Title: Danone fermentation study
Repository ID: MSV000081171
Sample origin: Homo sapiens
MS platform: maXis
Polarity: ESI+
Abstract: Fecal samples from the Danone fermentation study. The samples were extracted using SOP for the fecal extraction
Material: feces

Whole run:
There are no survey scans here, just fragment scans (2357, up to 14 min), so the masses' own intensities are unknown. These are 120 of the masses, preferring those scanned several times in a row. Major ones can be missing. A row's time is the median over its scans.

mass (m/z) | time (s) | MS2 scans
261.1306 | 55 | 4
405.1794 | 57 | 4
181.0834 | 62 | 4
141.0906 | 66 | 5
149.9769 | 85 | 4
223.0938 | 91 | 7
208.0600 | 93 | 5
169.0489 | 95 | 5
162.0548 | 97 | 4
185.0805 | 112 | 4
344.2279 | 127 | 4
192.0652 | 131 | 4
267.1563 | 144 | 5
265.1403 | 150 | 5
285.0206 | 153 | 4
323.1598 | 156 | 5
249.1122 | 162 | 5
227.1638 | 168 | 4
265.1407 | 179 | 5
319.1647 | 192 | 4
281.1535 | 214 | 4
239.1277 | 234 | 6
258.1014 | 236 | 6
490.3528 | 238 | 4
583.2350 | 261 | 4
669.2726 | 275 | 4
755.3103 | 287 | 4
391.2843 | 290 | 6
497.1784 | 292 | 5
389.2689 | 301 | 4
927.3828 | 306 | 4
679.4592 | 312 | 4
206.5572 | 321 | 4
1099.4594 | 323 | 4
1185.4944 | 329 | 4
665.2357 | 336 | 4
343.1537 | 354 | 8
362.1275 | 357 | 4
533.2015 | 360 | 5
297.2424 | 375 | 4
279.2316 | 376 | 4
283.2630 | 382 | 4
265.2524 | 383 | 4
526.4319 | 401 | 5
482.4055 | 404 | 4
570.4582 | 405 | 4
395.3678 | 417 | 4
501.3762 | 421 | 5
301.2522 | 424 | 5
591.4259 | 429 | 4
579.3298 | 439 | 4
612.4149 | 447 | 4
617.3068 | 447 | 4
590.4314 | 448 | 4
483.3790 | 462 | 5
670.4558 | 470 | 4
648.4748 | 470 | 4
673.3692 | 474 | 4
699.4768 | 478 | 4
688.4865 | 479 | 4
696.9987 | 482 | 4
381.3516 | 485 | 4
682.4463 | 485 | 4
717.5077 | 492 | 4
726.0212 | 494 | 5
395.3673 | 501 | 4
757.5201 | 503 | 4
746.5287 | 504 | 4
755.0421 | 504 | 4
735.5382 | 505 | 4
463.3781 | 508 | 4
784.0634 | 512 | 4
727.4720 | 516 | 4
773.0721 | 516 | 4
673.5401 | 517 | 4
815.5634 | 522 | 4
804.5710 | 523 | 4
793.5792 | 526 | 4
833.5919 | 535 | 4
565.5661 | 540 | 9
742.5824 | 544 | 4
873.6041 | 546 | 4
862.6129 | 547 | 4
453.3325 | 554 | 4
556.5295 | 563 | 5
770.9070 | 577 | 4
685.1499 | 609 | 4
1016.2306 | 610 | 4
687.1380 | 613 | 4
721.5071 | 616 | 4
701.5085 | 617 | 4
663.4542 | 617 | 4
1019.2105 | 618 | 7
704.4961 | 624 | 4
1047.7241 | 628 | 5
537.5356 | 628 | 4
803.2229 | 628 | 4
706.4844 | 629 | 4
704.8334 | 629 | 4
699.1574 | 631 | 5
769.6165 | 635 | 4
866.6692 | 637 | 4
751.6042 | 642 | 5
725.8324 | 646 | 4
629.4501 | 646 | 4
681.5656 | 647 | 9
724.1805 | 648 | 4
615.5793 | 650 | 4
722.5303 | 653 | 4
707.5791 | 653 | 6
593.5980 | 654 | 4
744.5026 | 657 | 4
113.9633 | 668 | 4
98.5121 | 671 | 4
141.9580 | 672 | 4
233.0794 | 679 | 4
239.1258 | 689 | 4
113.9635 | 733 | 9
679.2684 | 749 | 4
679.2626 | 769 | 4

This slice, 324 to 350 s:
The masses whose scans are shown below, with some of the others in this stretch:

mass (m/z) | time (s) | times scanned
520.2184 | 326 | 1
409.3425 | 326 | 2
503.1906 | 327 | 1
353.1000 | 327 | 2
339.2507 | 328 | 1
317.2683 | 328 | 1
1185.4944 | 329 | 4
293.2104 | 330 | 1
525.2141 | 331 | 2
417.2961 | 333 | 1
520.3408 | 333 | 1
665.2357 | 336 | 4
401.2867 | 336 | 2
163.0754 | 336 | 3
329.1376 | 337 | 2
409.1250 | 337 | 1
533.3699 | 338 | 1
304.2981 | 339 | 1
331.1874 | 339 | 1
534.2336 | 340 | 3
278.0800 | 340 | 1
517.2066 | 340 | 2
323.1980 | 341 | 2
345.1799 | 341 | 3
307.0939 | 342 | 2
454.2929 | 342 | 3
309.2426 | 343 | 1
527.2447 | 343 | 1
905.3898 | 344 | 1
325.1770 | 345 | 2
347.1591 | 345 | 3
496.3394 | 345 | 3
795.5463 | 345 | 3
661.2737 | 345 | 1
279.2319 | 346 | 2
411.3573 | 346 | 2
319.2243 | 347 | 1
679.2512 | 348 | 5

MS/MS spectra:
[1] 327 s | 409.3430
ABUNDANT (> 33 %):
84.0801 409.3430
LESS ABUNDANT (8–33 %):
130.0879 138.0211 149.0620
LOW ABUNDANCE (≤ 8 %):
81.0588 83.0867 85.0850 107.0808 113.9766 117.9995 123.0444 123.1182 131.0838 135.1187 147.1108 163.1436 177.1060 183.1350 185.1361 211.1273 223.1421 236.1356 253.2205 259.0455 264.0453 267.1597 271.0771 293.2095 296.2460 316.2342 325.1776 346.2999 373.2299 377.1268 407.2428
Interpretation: Likely the lipid FA 18:2 amide of lysine (C24H44N2O3, [M+H]+).

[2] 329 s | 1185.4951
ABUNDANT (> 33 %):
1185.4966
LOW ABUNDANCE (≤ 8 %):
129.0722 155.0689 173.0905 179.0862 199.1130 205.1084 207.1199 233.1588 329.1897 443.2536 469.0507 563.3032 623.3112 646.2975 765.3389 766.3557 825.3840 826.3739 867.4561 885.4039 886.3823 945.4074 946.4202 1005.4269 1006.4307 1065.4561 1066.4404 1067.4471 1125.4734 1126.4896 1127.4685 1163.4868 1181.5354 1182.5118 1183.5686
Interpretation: Losses from the precursor: C2H4O2 to 1125.4734, C6H12O6 to 1005.4269.

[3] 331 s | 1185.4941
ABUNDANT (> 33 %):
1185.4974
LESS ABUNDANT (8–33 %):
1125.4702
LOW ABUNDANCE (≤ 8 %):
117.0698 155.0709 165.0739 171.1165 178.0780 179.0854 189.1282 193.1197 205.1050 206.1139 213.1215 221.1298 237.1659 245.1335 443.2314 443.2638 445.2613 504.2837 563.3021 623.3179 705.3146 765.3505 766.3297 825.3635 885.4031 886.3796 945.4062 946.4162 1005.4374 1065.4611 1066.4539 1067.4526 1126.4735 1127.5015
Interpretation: Losses from the precursor: C2H4O2 to 1125.4702. Small ions: 171.1165 C13H15+, 117.0698 C9H9+.

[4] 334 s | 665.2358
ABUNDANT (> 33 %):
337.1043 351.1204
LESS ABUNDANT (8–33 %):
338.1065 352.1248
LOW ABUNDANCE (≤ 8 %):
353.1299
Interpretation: Candidate ion formulas, none certain: C39H37O10+ 0.14.

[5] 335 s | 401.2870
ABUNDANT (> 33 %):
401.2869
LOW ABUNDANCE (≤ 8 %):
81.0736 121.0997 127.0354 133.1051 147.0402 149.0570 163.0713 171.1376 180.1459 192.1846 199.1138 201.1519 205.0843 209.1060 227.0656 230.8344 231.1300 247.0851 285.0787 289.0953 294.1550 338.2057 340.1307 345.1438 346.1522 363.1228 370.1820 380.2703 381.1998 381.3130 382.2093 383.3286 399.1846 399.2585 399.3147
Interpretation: Best ion formula, uncertain: C20H42NaO6+. Another ion of the same compound would help confirm this.

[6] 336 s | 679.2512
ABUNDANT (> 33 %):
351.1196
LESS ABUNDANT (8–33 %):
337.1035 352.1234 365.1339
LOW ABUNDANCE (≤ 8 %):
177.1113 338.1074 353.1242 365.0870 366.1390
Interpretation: Best ion formula, uncertain: C38H40NaO10+. Confidence 0.60.
Assigned peaks:
- m/z 337.1035 C18H18NaO5+
- m/z 351.1196 C19H20NaO5+
- m/z 365.1339 C20H22NaO5+

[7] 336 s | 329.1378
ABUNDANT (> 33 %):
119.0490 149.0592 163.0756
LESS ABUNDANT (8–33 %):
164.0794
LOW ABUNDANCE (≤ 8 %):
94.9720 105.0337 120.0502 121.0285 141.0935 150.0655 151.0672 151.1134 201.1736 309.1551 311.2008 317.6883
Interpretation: [M+H]+ of C19H20O5; best candidate, uncertain: 2-(2-benzoyloxyethoxy)ethyl 4-methylbenzoate, Cc1ccc(C(=O)OCCOCCOC(=O)c2ccccc2)cc1. Confidence 0.62. Likely class: Benzene and substituted derivatives.
Assigned peaks:
- m/z 105.0337 C7H5O+
- m/z 119.0490 C8H7O+
- m/z 149.0592 C9H9O2+
- m/z 163.0756 C10H11O2+
Structure candidates for C19H20O5 [M+H]+, most likely first:
- 2-(2-benzoyloxyethoxy)ethyl 4-methylbenzoate, Cc1ccc(C(=O)OCCOCCOC(=O)c2ccccc2)cc1: 62%
- not listed: 38%

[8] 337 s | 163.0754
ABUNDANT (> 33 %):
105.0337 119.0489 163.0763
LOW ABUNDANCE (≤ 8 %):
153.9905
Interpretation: Ion C10H11O2+, likely [M+H]+ of C10H10O2; structure open. Confidence 0.89.
Assigned peaks:
- m/z 105.0337 C7H5O+
- m/z 119.0489 C8H7O+
- m/z 163.0763 C10H11O2+ precursor

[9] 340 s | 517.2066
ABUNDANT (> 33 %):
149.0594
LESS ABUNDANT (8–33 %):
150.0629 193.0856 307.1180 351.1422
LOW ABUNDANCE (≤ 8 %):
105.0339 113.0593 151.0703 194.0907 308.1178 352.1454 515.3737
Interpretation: Best ion formula, uncertain: C27H33O10+. Confidence 0.90. Likely class: Benzene and substituted derivatives.
Assigned peaks:
- m/z 105.0339 C7H5O+
- m/z 149.0594 C9H9O2+
- m/z 193.0856 C11H13O3+
- m/z 307.1180 C16H19O6+
- m/z 351.1422 C18H23O7+
Structure candidates for C27H32O10 [M+H]+, most likely first:
- O=C(CCCC(=O)OCCOCCOC(=O)c1ccccc1)OCCOCCOC(=O)c1ccccc1 (in silico): 15%
- CC(C)(C(=O)OCCOCCOC(=O)c1ccccc1)C(=O)OCCOCCOC(=O)c1ccccc1 (in silico): 3%
- not listed: 82%

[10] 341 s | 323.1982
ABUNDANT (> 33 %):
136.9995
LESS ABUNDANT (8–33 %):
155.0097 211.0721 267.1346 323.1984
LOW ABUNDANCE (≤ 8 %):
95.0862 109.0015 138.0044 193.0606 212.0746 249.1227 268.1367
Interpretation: [M+H]+ of C15H31O5P, probably butyl 3-dibutoxyphosphorylpropanoate, CCCCOC(=O)CCP(=O)(OCCCC)OCCCC. Confidence 0.73.
Assigned peaks:
- m/z 136.9995 C3H6O4P+
- m/z 155.0097 C3H8O5P+
- m/z 211.0721 C7H16O5P+
- m/z 267.1346 C11H24O5P+
Structure candidates for C15H31O5P [M+H]+, most likely first:
- butyl 3-dibutoxyphosphorylpropanoate, CCCCOC(=O)CCP(=O)(OCCCC)OCCCC: 73%
- not listed: 27%

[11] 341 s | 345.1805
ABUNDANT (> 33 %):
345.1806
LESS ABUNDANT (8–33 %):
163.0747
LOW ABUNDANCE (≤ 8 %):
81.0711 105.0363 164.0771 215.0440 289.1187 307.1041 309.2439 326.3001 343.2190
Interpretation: Comes out with scan 10, and the two masses fit one molecule, C15H31O5P, as [M+H]+ there and [M+Na]+ here. From this scan alone: Ion formula C19H25N2O4+; adduct and structure open. This scan alone may not settle the call. Confidence 0.94.
Assigned peaks:
- m/z 163.0747 C10H11O2+
- m/z 215.0440 C11H7N2O3+
- m/z 289.1187 C15H17N2O4+
- m/z 345.1806 C19H25N2O4+ precursor

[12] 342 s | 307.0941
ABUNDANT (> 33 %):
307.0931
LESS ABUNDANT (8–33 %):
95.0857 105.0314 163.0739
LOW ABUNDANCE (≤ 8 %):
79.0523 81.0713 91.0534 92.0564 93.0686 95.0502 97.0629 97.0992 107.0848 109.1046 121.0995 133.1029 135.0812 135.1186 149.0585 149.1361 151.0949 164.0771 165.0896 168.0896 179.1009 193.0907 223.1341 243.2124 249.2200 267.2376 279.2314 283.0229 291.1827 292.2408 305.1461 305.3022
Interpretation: Best ion formula, uncertain: C17H16NaO4+. Confidence 0.86.
Assigned peaks:
- m/z 91.0534 C7H7+
- m/z 95.0857 C7H11+
- m/z 105.0314 C5H6NaO+
- m/z 107.0848 C8H11+
- m/z 149.0585 C9H9O2+
- m/z 163.0739 C10H11O2+
- m/z 165.0896 C10H13O2+
- m/z 307.0931 C17H16NaO4+ precursor
Structure candidates for C17H16O4 [M+Na]+, most likely first:
- Flavokawain b, COc1cc(O)c(C(=O)C=Cc2ccccc2)c(OC)c1: 26%
- COc1cc(O)c2c(c1C)OC(c1ccccc1)CC2=O: 5%
- not listed: 69%

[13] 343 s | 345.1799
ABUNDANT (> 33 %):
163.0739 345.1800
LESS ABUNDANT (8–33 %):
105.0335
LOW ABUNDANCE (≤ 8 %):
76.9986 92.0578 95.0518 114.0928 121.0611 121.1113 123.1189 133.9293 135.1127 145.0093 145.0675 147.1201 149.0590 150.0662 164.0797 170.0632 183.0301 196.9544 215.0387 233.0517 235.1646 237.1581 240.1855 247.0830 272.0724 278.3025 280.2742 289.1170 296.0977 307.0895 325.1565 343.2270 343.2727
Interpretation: Comes out with scan 10, and together they fit one molecule, C15H31O5P, as [M+H]+ there and [M+Na]+ here. From this scan alone: Ion C19H25N2O4+, likely [M+H]+ of C19H24N2O4; structure open. This scan alone may not settle the call. Confidence 0.71.
Assigned peaks:
- m/z 105.0335 C7H5O+
- m/z 121.0611 C3H9N2O3+
- m/z 135.1127 C5H15N2O2+
- m/z 149.0590 C9H9O2+
- m/z 163.0739 C10H11O2+
- m/z 237.1581 C13H21N2O2+
- m/z 289.1170 C15H17N2O4+
- m/z 345.1800 C19H25N2O4+ precursor

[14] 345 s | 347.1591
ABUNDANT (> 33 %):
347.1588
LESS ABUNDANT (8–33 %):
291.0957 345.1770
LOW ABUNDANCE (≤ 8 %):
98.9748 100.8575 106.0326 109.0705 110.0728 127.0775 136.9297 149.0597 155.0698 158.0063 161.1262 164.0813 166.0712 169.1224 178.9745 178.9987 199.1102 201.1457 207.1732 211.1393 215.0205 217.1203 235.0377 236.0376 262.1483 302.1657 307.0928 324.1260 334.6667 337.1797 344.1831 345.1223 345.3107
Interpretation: Best ion formula, uncertain: C14H29NaO6P+. This scan alone may not settle the call.

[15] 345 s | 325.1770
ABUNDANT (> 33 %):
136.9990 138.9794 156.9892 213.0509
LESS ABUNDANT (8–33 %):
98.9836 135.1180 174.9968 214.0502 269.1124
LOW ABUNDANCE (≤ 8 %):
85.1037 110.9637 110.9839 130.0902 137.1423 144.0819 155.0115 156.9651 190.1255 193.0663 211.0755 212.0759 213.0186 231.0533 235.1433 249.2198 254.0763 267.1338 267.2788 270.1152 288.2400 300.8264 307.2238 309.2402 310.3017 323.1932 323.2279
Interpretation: Best ion formula, uncertain: C14H30O6P+. This scan alone may not settle the call. Confidence 0.78.
Assigned peaks:
- m/z 98.9836 H4O4P+
- m/z 110.9839 CH4O4P+
- m/z 136.9990 C3H6O4P+
- m/z 138.9794 C2H4O5P+
- m/z 156.9892 C2H6O6P+
- m/z 213.0509 C6H14O6P+

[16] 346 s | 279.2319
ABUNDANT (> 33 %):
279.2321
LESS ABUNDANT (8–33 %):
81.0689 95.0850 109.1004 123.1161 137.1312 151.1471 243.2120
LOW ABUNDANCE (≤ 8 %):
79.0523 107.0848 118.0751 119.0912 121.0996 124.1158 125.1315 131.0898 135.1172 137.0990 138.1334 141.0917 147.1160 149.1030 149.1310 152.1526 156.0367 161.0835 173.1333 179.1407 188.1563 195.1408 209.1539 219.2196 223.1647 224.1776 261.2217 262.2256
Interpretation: Ion formula C18H31O2+; adduct and structure open. Confidence 1.00. Likely class: Fatty Acyls.
Assigned peaks:
- m/z 81.0689 C6H9+
- m/z 95.0850 C7H11+
- m/z 107.0848 C8H11+
- m/z 109.1004 C8H13+
- m/z 123.1161 C9H15+
- m/z 125.1315 C9H17+
- m/z 135.1172 C10H15+
- m/z 137.1312 C10H17+
- m/z 147.1160 C11H15+
- m/z 151.1471 C11H19+
- m/z 188.1563 C14H20+•
- m/z 209.1539 C13H21O2+
- m/z 261.2217 C18H29O+
- m/z 279.2321 C18H31O2+ precursor

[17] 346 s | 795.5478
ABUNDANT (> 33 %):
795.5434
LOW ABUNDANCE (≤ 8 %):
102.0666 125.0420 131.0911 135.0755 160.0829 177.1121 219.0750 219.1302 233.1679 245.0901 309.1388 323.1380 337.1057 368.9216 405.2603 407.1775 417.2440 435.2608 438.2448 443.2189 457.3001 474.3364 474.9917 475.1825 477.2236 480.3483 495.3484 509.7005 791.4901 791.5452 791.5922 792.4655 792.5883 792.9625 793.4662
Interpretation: Best ion formula, uncertain: C39H80NaO14+. Another ion of the same compound would help confirm this.

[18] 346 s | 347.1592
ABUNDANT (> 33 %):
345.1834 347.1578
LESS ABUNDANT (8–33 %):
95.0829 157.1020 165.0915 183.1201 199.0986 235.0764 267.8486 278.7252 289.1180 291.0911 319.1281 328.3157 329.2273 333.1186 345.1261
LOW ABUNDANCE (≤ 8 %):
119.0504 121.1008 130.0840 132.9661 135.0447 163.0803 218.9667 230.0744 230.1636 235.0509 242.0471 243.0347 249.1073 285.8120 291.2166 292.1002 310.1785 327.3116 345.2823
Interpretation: Best ion formula, uncertain: C14H29NaO6P+. This scan alone may not settle the call. Some main peaks are unassigned, so the spectrum may be mixed.

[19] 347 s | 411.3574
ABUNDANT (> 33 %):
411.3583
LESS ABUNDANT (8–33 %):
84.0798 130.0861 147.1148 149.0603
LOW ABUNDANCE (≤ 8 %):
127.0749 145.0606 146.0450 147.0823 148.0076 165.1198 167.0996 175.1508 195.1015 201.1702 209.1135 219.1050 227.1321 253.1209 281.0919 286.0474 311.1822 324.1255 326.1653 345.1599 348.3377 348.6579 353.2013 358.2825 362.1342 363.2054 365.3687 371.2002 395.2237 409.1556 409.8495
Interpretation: Tentatively the lipid FA 18:1 amide of lysine (C24H46N2O3, [M+H]+).

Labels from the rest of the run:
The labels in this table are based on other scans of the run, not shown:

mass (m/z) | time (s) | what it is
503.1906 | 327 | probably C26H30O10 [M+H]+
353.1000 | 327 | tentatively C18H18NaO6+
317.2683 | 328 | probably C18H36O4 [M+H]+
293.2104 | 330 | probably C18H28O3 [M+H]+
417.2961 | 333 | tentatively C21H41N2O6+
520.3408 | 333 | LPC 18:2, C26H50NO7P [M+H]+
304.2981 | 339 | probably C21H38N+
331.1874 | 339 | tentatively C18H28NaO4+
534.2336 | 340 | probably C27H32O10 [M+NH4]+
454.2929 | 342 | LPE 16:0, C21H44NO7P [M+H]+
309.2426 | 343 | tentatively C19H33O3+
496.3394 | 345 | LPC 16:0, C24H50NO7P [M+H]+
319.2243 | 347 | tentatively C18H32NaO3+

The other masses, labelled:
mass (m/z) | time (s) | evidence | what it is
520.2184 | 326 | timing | probably [M+NH4]+ of the molecule that gives 503.1906 (C26H30O10)
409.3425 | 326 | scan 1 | likely FA 18:2 amide of lysine, C24H44N2O3 [M+H]+
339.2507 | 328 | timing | probably [M+Na]+ of the molecule that gives 317.2683 (C18H36O4)
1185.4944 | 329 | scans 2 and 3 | unassigned
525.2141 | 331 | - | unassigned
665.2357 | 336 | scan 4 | unassigned
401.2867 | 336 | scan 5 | tentatively C20H42NaO6+
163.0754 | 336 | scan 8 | probably C10H10O2 [M+H]+
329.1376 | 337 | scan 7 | tentatively 2-(2-benzoyloxyethoxy)ethyl 4-methylbenzoate, C19H20O5 [M+H]+, usually a lab contaminant
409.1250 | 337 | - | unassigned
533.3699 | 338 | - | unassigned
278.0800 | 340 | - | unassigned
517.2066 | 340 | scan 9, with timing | probably [M+H]+ of the molecule that gives 534.2336 (C27H32O10)
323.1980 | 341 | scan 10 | likely butyl 3-dibutoxyphosphorylpropanoate, C15H31O5P [M+H]+, usually a lab contaminant
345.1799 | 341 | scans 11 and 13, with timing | probably C19H24N2O4 [M+H]+, though it may just be [M+Na]+ of the molecule that gives 323.1980 (likely butyl 3-dibutoxyphosphorylpropanoate), usually a lab contaminant
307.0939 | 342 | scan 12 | tentatively C17H16NaO4+
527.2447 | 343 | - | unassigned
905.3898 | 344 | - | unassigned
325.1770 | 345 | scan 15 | tentatively C14H30O6P+
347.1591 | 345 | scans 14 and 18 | tentatively C14H29NaO6P+
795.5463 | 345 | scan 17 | tentatively C39H80NaO14+
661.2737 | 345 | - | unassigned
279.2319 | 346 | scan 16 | C18H31O2+
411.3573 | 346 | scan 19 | tentatively FA 18:1 amide of lysine, C24H46N2O3 [M+H]+
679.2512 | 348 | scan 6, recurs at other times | tentatively C38H40NaO10+ (perhaps background, or a peak's tail)

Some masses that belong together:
- At 327 s, 2 masses probably come from one molecule, C26H30O10: 503.1906 [M+H]+ and 520.2184 [M+NH4]+.
- At 328 s, 2 masses probably come from one molecule, C18H36O4: 317.2683 [M+H]+ and 339.2507 [M+Na]+.
- At 340 s, 2 masses probably come from one molecule, C27H32O10: 534.2336 [M+NH4]+ and 517.2066 [M+H]+.